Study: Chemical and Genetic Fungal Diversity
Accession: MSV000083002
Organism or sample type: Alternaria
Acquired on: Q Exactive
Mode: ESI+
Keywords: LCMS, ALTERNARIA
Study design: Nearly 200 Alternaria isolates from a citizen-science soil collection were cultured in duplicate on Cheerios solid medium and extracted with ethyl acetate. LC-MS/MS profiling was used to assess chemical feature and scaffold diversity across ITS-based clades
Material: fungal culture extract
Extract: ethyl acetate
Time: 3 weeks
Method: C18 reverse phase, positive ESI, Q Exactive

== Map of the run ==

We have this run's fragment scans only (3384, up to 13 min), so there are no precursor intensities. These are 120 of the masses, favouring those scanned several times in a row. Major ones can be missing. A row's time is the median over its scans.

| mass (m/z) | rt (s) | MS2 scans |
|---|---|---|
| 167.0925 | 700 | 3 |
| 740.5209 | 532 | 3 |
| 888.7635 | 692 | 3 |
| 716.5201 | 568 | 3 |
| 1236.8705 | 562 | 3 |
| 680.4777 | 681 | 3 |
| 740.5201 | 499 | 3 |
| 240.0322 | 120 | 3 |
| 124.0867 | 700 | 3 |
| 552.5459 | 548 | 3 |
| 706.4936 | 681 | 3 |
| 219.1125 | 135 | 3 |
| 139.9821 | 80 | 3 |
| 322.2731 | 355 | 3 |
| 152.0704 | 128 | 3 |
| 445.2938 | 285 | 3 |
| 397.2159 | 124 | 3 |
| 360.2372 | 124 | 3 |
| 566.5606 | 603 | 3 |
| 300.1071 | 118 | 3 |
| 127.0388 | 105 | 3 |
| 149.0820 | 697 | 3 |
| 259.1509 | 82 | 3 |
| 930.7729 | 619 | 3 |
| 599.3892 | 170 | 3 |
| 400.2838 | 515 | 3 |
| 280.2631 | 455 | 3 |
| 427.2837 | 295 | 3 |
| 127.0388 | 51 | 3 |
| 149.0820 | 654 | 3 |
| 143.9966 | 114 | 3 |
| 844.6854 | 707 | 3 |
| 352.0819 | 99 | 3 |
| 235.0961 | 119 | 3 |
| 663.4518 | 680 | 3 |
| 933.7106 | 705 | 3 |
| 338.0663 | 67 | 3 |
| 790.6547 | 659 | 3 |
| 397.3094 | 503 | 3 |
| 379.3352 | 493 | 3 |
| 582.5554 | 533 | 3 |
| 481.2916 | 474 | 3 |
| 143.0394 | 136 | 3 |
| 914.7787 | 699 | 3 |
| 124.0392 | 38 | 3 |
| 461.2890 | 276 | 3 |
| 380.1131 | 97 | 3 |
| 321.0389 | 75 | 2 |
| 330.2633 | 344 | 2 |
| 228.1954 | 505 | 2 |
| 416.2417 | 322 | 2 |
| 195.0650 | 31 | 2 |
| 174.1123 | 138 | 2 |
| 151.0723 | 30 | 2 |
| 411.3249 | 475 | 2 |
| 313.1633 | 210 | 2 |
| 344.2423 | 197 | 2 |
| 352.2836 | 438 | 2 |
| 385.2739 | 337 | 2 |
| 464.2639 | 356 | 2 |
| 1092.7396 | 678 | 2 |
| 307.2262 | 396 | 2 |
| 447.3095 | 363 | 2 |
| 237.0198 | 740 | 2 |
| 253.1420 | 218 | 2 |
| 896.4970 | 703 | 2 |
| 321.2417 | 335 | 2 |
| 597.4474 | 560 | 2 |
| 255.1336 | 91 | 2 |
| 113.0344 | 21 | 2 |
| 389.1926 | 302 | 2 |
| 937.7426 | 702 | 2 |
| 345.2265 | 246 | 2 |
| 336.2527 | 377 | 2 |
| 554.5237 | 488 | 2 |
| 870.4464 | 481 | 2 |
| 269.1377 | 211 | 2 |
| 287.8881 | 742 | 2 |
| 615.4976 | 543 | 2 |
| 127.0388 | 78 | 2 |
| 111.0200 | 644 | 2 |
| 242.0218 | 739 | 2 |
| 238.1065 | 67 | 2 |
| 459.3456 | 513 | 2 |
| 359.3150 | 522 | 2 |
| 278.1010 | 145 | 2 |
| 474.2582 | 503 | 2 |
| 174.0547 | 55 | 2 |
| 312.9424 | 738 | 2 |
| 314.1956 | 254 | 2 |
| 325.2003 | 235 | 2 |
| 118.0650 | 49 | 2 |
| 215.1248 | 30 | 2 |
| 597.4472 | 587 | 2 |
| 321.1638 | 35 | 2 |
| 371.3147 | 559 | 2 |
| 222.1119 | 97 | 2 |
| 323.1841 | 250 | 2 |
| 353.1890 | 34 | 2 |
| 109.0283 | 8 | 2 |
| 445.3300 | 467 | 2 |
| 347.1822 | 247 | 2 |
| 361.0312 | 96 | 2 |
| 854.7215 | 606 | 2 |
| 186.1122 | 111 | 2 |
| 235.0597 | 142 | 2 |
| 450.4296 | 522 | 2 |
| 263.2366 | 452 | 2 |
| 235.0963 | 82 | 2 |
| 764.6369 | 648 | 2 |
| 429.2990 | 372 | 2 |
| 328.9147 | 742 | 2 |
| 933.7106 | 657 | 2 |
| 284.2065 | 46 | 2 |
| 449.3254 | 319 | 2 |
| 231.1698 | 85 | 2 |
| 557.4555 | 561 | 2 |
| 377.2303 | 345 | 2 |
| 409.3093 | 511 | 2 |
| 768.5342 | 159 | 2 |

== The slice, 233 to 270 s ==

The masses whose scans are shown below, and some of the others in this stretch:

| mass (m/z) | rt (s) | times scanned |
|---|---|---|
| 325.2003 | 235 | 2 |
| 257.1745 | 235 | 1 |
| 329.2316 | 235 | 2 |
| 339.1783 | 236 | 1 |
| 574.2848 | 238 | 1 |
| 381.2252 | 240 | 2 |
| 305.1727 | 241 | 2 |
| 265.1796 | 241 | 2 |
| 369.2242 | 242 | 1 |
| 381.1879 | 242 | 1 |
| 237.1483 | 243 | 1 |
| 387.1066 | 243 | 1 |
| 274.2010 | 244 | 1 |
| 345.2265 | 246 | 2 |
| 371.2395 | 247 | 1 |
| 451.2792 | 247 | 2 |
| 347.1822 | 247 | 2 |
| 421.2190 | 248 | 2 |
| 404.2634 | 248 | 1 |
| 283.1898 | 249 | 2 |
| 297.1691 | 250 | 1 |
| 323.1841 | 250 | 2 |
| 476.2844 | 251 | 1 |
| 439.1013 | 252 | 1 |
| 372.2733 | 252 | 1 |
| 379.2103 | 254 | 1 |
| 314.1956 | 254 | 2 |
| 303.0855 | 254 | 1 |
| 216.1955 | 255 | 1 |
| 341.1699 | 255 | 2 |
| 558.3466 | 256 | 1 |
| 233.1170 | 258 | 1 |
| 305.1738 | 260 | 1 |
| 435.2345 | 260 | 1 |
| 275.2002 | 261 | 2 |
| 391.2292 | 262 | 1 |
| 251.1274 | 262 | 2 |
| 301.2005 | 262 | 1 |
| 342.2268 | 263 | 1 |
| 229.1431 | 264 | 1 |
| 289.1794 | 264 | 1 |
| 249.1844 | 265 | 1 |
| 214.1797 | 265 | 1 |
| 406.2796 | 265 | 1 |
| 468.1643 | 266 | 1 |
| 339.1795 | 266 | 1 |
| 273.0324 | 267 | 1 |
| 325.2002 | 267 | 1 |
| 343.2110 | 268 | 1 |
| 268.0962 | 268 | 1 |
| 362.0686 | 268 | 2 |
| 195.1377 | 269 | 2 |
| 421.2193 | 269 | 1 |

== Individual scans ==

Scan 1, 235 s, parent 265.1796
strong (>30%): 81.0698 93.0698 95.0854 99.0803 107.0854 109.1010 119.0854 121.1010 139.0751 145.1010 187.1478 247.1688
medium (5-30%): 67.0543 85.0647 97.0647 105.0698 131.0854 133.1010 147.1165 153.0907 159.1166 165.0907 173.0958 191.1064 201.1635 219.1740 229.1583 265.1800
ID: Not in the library, but it fragments like 7-methylidene-10-oxo-4-propan-2-ylundec-5-enoic acid (C=C(C=CC(CCC(=O)O)C(C)C)CCC(C)=O) offset by +12.0000 = +C. Likely C16H24O3, observed as [M+H]+. Treat the relationship as a lead only.
Annotated peaks: 67.0543: C5H7+ loss of C11H18O3 | 81.0698: C6H9+ loss of C10H16O3 | 85.0647: C5H9O+ loss of C11H16O2 | 93.0698: C7H9+ loss of C9H16O3 | 95.0854: C7H11+ loss of C9H14O3 | 97.0647: C6H9O+ loss of C10H16O2 | 105.0698: C8H9+ loss of C8H16O3 | 107.0854: C8H11+ loss of C8H14O3 | 109.1010: C8H13+ loss of C8H12O3 | 119.0854: C9H11+ loss of C7H14O3 | 131.0854: C10H11+ loss of C6H14O3 | 133.1010: C10H13+ loss of C6H12O3 | 139.0751: C8H11O2+ loss of C8H14O | 145.1010: C11H13+ loss of C5H12O3 | 147.1165: C11H15+ loss of C5H10O3 | 153.0907: C9H13O2+ loss of C7H12O | 159.1166: C12H15+ loss of C4H10O3 | 165.0907: C10H13O2+ loss of C6H12O | 187.1478: C14H19+ loss of C2H6O3 | 191.1064: C12H15O2+ loss of C4H10O | 201.1635: C15H21+ loss of CH2O2 + H2O | 229.1583: C16H21O+ loss of 2 H2O | 247.1688: C16H23O2+ loss of H2O | 265.1800: C16H25O3+ precursor

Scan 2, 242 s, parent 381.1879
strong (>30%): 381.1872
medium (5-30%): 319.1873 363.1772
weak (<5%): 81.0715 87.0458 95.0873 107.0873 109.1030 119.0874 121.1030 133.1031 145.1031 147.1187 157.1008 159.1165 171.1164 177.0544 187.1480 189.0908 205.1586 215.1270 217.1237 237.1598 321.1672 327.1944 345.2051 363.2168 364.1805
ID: The ion is C18H30NaO7+.
Annotated peaks: 157.1008: C12H13+ | 159.1165: C12H15+ | 171.1164: C13H15+ | 177.0544: C10H9O3+ | 187.1480: C14H19+ | 189.0908: C12H13O2+ | 205.1586: C14H21O+ loss of C4H9NaO6 | 215.1270: C11H19O4+ loss of C7H11NaO3 | 319.1873: C17H28NaO4+ loss of CH2O3 | 321.1672: C16H26NaO5+ loss of C2H4O2 | 363.1772: C18H28NaO6+ loss of H2O | 381.1872: C18H30NaO7+ precursor

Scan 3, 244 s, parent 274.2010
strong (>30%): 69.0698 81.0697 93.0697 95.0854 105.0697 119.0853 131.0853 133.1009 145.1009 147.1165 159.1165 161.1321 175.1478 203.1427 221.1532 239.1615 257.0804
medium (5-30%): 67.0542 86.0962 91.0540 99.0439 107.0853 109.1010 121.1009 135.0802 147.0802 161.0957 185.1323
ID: The ion is C14H28NO4+.
Annotated peaks: 67.0542: C5H7+ | 69.0698: C5H9+ | 81.0697: C6H9+ loss of C8H19NO4 | 91.0540: C7H7+ | 93.0697: C7H9+ | 95.0854: C7H11+ loss of C7H17NO4 | 99.0439: C5H7O2+ loss of C9H21NO2 | 105.0697: C8H9+ | 107.0853: C8H11+ | 109.1010: C8H13+ loss of C6H15NO4 | 119.0853: C9H11+ | 131.0853: C10H11+ | 133.1009: C10H13+ | 135.0802: C9H11O+ | 145.1009: C11H13+ | 147.0802: C10H11O+ | 147.1165: C11H15+ | 159.1165: C12H15+ | 161.0957: C11H13O+ | 161.1321: C12H17+ | 175.1478: C13H19+ | 185.1323: C14H17+ | 203.1427: C14H19O+ | 221.1532: C14H21O2+ loss of 2 H2O + NH3

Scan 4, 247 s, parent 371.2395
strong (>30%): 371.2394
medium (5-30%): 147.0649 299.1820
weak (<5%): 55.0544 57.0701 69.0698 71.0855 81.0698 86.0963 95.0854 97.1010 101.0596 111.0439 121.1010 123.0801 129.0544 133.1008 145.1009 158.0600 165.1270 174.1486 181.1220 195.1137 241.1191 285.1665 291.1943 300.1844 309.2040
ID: Small ions: 165.1270 C11H17O+, 147.0649 C6H11O4+, 129.0544 C6H9O3+, 123.0801 C8H11O+, 111.0439 C6H7O2+, 101.0596 C5H9O2+, 97.1010 C7H13+, 95.0854 C7H11+, 86.0963 C5H12N+, 81.0698 C6H9+, 71.0855 C5H11+, 69.0698 C5H9+, 57.0701 C4H9+, 55.0544 C4H7+.

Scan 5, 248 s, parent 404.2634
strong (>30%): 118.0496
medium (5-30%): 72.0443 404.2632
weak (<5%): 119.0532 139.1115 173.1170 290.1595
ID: Small ions: 118.0496 C4H8NO3+, 72.0443 C3H6NO+. Tentative formulas, best first: C20H38NO7+ 0.89.

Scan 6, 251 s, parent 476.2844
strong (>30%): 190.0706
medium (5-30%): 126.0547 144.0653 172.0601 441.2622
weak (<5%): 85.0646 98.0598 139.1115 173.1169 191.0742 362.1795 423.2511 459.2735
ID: Best ion formula, uncertain: C23H42NO9+. Another ion of the same compound would help confirm this.
Annotated peaks: 172.0601: C7H10NO4+ | 173.1169: C9H17O3+ | 190.0706: C7H12NO5+ | 362.1795: C16H28NO8+ loss of C7H14O

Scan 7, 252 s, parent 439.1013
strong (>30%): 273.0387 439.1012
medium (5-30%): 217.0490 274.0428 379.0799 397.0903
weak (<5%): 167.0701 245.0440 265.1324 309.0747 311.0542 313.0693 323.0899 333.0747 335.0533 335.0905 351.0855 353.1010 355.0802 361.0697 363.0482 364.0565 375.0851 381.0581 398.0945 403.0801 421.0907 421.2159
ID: Likely formula C23H18O9 ([M+H]+, ion C23H19O9+).
Annotated peaks: 217.0490: C12H9O4+ | 245.0440: C13H9O5+ loss of C10H10O4 | 273.0387: C14H9O6+ loss of C9H10O3 | 313.0693: C17H13O6+ loss of C6H6O3 | 333.0747: C20H13O5+ loss of C3H6O4 | 335.0533: C19H11O6+ loss of C4H8O3 | 351.0855: C20H15O6+ loss of C3H4O3 | 355.0802: C19H15O7+ loss of C4H4O2 | 361.0697: C21H13O6+ loss of C2H6O3 | 375.0851: C22H15O6+ loss of CH2O2 + H2O | 379.0799: C21H15O7+ loss of C2H4O2 | 397.0903: C21H17O8+ loss of C2H2O | 403.0801: C23H15O7+ loss of 2 H2O | 421.0907: C23H17O8+ loss of H2O | 439.1012: C23H19O9+ precursor

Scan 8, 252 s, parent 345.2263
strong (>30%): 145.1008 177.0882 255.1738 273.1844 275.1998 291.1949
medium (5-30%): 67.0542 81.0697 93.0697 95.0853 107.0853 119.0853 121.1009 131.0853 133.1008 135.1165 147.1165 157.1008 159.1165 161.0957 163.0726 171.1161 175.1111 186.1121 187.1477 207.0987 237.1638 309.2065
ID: The ion is C18H33O6+. Another ion of the same compound would help confirm this.
Annotated peaks: 67.0542: C5H7+ | 81.0697: C6H9+ | 93.0697: C7H9+ | 95.0853: C7H11+ | 107.0853: C8H11+ | 119.0853: C9H11+ | 131.0853: C10H11+ | 133.1008: C10H13+ | 135.1165: C10H15+ | 145.1008: C11H13+ | 147.1165: C11H15+ | 157.1008: C12H13+ | 159.1165: C12H15+ | 161.0957: C11H13O+ | 171.1161: C13H15+ | 175.1111: C12H15O+ | 187.1477: C14H19+ | 255.1738: C18H23O+ | 273.1844: C18H25O2+ | 291.1949: C18H27O3+ loss of 3 H2O | 309.2065: C18H29O4+ loss of 2 H2O

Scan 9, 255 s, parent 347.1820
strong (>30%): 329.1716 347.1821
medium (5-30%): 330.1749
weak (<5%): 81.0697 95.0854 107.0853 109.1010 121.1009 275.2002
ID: Likely formula C18H28O5 ([M+Na]+, ion C18H28NaO5+).
Structure candidates for C18H28O5 [M+Na]+, most likely first: 24% Hymeglusin, CC(=CC(=O)O)C=C(C)CC(C)CCCCC1OC(=O)C1CO | 7% CCC1C(=O)CC(O)C1C=CC(O)CC=CCCCCC(=O)O | 4% CCC(O)C=CC1C(O)CC(=O)C1CC=CCCCCC(=O)O | 4% CCC=CCC1C(O)CC(=O)C1C=CC(O)CCCCC(=O)O | 61% other
Annotated peaks: 329.1716: C18H26NaO4+ loss of H2O | 347.1821: C18H28NaO5+ precursor

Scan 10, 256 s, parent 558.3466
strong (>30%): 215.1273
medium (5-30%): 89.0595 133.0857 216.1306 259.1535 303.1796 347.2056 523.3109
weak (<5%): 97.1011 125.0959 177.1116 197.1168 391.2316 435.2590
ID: Likely formula C25H48O12 ([M+NH4]+, ion C25H52NO12+).
Structure candidates for C25H48O12 [M+NH4]+, most likely first: 13% O=C(O)CCCCCCCC(=O)OCCOCCOCCOCCOCCOCCOCCOCCO (in silico) | 9% O=C(CCCCCCCC(=O)OCCOCCOCCOCCO)OCCOCCOCCOCCO (in silico) | 78% other
Annotated peaks: 89.0595: C4H9O2+ | 125.0959: C8H13O+ | 133.0857: C6H13O3+ | 215.1273: C11H19O4+ | 259.1535: C13H23O5+ | 303.1796: C15H27O6+ | 523.3109: C25H47O11+ loss of H2O + NH3

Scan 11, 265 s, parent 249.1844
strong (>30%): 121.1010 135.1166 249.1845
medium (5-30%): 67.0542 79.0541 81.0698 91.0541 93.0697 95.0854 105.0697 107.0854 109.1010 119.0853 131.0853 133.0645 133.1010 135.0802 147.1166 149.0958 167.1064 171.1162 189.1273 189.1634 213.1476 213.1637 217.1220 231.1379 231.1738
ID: The ion is C16H25O2+.
Annotated peaks: 67.0542: C5H7+ loss of C11H18O2 | 79.0541: C6H7+ loss of C10H18O2 | 81.0698: C6H9+ loss of C10H16O2 | 91.0541: C7H7+ loss of C9H18O2 | 93.0697: C7H9+ loss of C9H16O2 | 95.0854: C7H11+ loss of C9H14O2 | 105.0697: C8H9+ loss of C8H16O2 | 107.0854: C8H11+ loss of C8H14O2 | 109.1010: C8H13+ loss of C8H12O2 | 119.0853: C9H11+ loss of C7H14O2 | 131.0853: C10H11+ loss of C6H14O2 | 133.0645: C9H9O+ loss of C7H16O | 133.1010: C10H13+ loss of C6H12O2 | 135.0802: C9H11O+ loss of C7H14O | 135.1166: C10H15+ loss of C6H10O2 | 147.1166: C11H15+ loss of C5H10O2 | 149.0958: C10H13O+ loss of C6H12O | 167.1064: C10H15O2+ loss of C6H10 | 171.1162: C13H15+ | 189.1273: C13H17O+ loss of C3H8O | 189.1634: C14H21+ loss of C2H4O2 | 213.1637: C16H21+ loss of 2 H2O | 231.1738: C16H23O+ loss of H2O | 249.1845: C16H25O2+ precursor

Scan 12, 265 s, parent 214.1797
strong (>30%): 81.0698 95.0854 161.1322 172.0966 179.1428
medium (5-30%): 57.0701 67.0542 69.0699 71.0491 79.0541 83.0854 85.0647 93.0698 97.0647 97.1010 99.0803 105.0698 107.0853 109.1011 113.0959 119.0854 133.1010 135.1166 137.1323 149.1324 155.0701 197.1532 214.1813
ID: The ion is C12H24NO2+.
Annotated peaks: 57.0701: C4H9+ loss of C8H15NO2 | 67.0542: C5H7+ loss of C7H17NO2 | 69.0699: C5H9+ loss of C7H15NO2 | 71.0491: C4H7O+ loss of C8H17NO | 79.0541: C6H7+ | 81.0698: C6H9+ loss of C6H15NO2 | 83.0854: C6H11+ loss of C6H13NO2 | 85.0647: C5H9O+ loss of C7H15NO | 93.0698: C7H9+ | 95.0854: C7H11+ loss of C5H13NO2 | 97.0647: C6H9O+ loss of C6H15NO | 97.1010: C7H13+ loss of C5H11NO2 | 99.0803: C6H11O+ loss of C6H13NO | 105.0698: C8H9+ | 107.0853: C8H11+ | 109.1011: C8H13+ loss of C4H11NO2 | 113.0959: C7H13O+ loss of C5H11NO | 119.0854: C9H11+ | 133.1010: C10H13+ | 135.1166: C10H15+ | 137.1323: C10H17+ loss of C2H7NO2 | 149.1324: C11H17+ | 161.1322: C12H17+ loss of 2 H2O + NH3 | 179.1428: C12H19O+ loss of H2O + NH3 | 197.1532: C12H21O2+ loss of NH3 | 214.1813: C12H24NO2+ precursor

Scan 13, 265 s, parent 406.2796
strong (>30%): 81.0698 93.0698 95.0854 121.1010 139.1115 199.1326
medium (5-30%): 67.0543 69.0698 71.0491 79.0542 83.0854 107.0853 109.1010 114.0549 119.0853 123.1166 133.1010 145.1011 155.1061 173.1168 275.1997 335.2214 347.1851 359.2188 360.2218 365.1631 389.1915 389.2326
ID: Best ion formula, uncertain: C20H40NO7+. Another ion of the same compound would help confirm this.
Annotated peaks: 67.0543: C5H7+ | 69.0698: C5H9+ | 71.0491: C4H7O+ | 79.0542: C6H7+ | 81.0698: C6H9+ | 83.0854: C6H11+ | 93.0698: C7H9+ | 95.0854: C7H11+ | 107.0853: C8H11+ | 109.1010: C8H13+ | 119.0853: C9H11+ | 123.1166: C9H15+ | 133.1010: C10H13+ | 139.1115: C9H15O+ | 145.1011: C11H13+ | 155.1061: C9H15O2+ | 173.1168: C9H17O3+ | 199.1326: C11H19O3+ | 275.1997: C18H27O2+ | 335.2214: C20H31O4+

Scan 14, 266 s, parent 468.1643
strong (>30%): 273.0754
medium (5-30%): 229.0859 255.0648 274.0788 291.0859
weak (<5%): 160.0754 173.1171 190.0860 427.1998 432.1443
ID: The ion is C25H26NO8+.
Annotated peaks: 160.0754: C10H10NO+ | 229.0859: C14H13O3+ | 255.0648: C15H11O4+ | 273.0754: C15H13O5+ loss of C10H13NO3 | 291.0859: C15H15O6+ loss of C10H11NO2

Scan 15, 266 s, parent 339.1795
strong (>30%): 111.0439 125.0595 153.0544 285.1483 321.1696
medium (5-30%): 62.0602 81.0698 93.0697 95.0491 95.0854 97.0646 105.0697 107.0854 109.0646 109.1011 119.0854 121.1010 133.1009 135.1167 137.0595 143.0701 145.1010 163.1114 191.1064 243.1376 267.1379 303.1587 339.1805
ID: The ion is C18H27O6+.
Annotated peaks: 81.0698: C6H9+ | 93.0697: C7H9+ | 95.0491: C6H7O+ | 95.0854: C7H11+ | 97.0646: C6H9O+ | 105.0697: C8H9+ | 107.0854: C8H11+ | 109.0646: C7H9O+ | 109.1011: C8H13+ | 111.0439: C6H7O2+ | 119.0854: C9H11+ | 125.0595: C7H9O2+ | 133.1009: C10H13+ | 135.1167: C10H15+ | 137.0595: C8H9O2+ | 143.0701: C7H11O3+ loss of C11H16O3 | 145.1010: C11H13+ loss of C7H14O6 | 153.0544: C8H9O3+ loss of C10H18O3 | 163.1114: C11H15O+ loss of C7H12O5 | 191.1064: C12H15O2+ loss of C6H12O4 | 243.1376: C16H19O2+ | 267.1379: C18H19O2+ | 285.1483: C18H21O3+ loss of 3 H2O | 303.1587: C18H23O4+ loss of 2 H2O | 321.1696: C18H25O5+ loss of H2O | 339.1805: C18H27O6+ precursor

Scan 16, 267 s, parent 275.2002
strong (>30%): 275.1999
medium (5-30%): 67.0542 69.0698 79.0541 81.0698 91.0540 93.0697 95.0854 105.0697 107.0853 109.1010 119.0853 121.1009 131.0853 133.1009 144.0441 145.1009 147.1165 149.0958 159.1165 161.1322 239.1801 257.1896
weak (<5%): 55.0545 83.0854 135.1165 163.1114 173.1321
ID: The ion is C18H27O2+. Class: Fatty Acyls.
Annotated peaks: 55.0545: C4H7+ | 67.0542: C5H7+ | 69.0698: C5H9+ | 79.0541: C6H7+ loss of C12H20O2 | 81.0698: C6H9+ loss of C12H18O2 | 83.0854: C6H11+ loss of C12H16O2 | 91.0540: C7H7+ loss of C11H20O2 | 93.0697: C7H9+ loss of C11H18O2 | 95.0854: C7H11+ loss of C11H16O2 | 105.0697: C8H9+ loss of C10H18O2 | 107.0853: C8H11+ loss of C10H16O2 | 109.1010: C8H13+ loss of C10H14O2 | 119.0853: C9H11+ loss of C9H16O2 | 131.0853: C10H11+ loss of C8H16O2 | 133.1009: C10H13+ loss of C8H14O2 | 135.1165: C10H15+ loss of C8H12O2 | 145.1009: C11H13+ loss of C7H14O2 | 147.1165: C11H15+ loss of C7H12O2 | 149.0958: C10H13O+ loss of C8H14O | 159.1165: C12H15+ loss of C6H12O2 | 161.1322: C12H17+ loss of C6H10O2 | 163.1114: C11H15O+ loss of C7H12O | 173.1321: C13H17+ loss of C5H10O2 | 257.1896: C18H25O+ loss of H2O | 275.1999: C18H27O2+ precursor

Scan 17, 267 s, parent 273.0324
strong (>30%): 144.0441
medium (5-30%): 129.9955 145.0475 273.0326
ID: The ion is C13H9N2O3S+. Class: Indoles and derivatives.
Annotated peaks: 129.9955: C4H4NO2S+ loss of C9H5NO | 144.0441: C9H6NO+ loss of C4H3NO2S | 273.0326: C13H9N2O3S+ precursor

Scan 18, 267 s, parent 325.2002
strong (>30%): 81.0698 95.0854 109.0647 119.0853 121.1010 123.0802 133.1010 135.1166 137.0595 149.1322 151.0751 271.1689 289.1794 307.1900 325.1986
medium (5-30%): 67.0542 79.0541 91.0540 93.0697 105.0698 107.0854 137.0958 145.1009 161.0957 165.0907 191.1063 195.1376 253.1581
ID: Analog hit: FA 18:2;O3 | [M+H-H2O]+ | delta +13.9793 | +O -H2. Ion formula C18H29O5+. The link is tentative.
Annotated peaks: 67.0542: C5H7+ | 79.0541: C6H7+ | 81.0698: C6H9+ | 91.0540: C7H7+ | 93.0697: C7H9+ | 95.0854: C7H11+ | 105.0698: C8H9+ | 107.0854: C8H11+ | 109.0647: C7H9O+ | 119.0853: C9H11+ | 123.0802: C8H11O+ | 133.1010: C10H13+ loss of C8H16O5 | 135.1166: C10H15+ loss of C8H14O5 | 137.0595: C8H9O2+ loss of C10H20O3 | 137.0958: C9H13O+ loss of C9H16O4 | 145.1009: C11H13+ loss of C7H16O5 | 149.1322: C11H17+ loss of C7H12O5 | 151.0751: C9H11O2+ loss of C9H18O3 | 161.0957: C11H13O+ loss of C7H16O4 | 165.0907: C10H13O2+ loss of C8H16O3 | 191.1063: C12H15O2+ loss of C6H14O3 | 195.1376: C12H19O2+ loss of C6H10O3 | 253.1581: C18H21O+ | 271.1689: C18H23O2+ loss of 3 H2O | 289.1794: C18H25O3+ loss of 2 H2O | 307.1900: C18H27O4+ loss of H2O | 325.1986: C18H29O5+ precursor

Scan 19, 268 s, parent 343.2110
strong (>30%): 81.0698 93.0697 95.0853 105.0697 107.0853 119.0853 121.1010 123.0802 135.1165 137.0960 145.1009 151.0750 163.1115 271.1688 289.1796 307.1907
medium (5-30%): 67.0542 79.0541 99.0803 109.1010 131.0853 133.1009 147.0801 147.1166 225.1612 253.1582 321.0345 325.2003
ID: Likely formula C18H30O6 ([M+H]+, ion C18H31O6+).
Annotated peaks: 67.0542: C5H7+ | 79.0541: C6H7+ | 81.0698: C6H9+ | 93.0697: C7H9+ | 95.0853: C7H11+ | 99.0803: C6H11O+ | 105.0697: C8H9+ | 107.0853: C8H11+ | 109.1010: C8H13+ | 119.0853: C9H11+ | 123.0802: C8H11O+ | 131.0853: C10H11+ | 133.1009: C10H13+ | 135.1165: C10H15+ | 137.0960: C9H13O+ | 145.1009: C11H13+ | 147.0801: C10H11O+ | 147.1166: C11H15+ loss of C7H16O6 | 151.0750: C9H11O2+ loss of C9H20O4 | 163.1115: C11H15O+ loss of C7H16O5 | 253.1582: C18H21O+ | 271.1688: C18H23O2+ | 289.1796: C18H25O3+ loss of 3 H2O | 307.1907: C18H27O4+ loss of 2 H2O | 325.2003: C18H29O5+ loss of H2O

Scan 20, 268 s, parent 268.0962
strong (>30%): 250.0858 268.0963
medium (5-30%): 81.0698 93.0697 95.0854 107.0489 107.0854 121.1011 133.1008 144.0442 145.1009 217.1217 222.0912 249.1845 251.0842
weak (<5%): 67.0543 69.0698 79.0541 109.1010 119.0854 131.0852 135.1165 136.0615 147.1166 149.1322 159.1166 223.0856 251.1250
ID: The ion is C16H14NO3+.
Annotated peaks: 67.0543: C5H7+ | 79.0541: C6H7+ loss of C10H7NO3 | 81.0698: C6H9+ loss of C10H5NO3 | 93.0697: C7H9+ loss of C9H5NO3 | 107.0489: C7H7O+ loss of C9H7NO2 | 131.0852: C10H11+ loss of C6H3NO3 | 144.0442: C9H6NO+ loss of C7H8O2 | 222.0912: C15H12NO+ loss of CH2O2 | 250.0858: C16H12NO2+ loss of H2O | 268.0963: C16H14NO3+ precursor

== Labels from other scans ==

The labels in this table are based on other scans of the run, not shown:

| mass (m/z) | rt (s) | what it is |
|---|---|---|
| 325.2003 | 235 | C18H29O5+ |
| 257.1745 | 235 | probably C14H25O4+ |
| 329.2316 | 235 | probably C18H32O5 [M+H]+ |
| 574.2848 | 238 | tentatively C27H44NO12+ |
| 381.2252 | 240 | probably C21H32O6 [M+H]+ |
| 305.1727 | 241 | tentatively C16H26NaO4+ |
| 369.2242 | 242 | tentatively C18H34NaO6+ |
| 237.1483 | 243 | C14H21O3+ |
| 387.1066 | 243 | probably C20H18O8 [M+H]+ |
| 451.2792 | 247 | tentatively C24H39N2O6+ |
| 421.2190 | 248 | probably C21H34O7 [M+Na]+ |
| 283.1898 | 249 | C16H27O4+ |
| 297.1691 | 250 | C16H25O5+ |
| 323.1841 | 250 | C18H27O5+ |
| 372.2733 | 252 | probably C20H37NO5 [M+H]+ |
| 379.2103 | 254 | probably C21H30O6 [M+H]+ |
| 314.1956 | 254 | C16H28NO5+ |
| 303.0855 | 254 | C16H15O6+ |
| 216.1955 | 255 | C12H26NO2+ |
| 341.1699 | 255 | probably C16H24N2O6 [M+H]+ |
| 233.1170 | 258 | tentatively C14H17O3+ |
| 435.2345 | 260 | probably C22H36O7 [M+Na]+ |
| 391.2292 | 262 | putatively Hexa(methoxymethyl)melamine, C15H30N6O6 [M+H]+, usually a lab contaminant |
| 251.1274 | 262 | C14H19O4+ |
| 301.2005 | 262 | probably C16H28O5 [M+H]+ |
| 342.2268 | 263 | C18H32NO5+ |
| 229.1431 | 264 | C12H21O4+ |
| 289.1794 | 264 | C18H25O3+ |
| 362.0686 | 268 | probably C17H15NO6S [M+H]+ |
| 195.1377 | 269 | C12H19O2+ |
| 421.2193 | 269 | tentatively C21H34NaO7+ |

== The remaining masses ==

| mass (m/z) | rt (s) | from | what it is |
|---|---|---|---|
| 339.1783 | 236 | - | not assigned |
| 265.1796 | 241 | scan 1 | probably C16H24O3 [M+H]+ |
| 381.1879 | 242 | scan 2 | C18H30NaO7+ |
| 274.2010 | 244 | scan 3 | C14H28NO4+ |
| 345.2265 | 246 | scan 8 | probably C18H33O6+ |
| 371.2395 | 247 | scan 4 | not assigned |
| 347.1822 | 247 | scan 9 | probably C18H28O5 [M+Na]+ |
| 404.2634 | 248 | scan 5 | not assigned |
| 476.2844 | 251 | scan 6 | tentatively C23H42NO9+ |
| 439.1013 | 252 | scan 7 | probably C23H18O9 [M+H]+ |
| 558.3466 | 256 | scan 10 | probably C25H48O12 [M+NH4]+ |
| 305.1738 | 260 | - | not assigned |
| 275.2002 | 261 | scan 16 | C18H27O2+ |
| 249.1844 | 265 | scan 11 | C16H25O2+ |
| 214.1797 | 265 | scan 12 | C12H24NO2+ |
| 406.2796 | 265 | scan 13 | tentatively C20H40NO7+ |
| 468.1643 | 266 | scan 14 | C25H26NO8+ |
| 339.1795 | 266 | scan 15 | C18H27O6+ |
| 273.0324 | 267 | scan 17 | C13H9N2O3S+ |
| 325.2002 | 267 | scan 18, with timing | probably [M+H-H2O]+ of the molecule that gives 343.2110 (C18H30O6) |
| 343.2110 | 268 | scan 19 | probably C18H30O6 [M+H]+ |
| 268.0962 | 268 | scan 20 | C16H14NO3+ |

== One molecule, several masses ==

- At 268 s, 2 masses probably come from one molecule, C18H30O6: 343.2110 [M+H]+ and 325.2002 [M+H-H2O]+.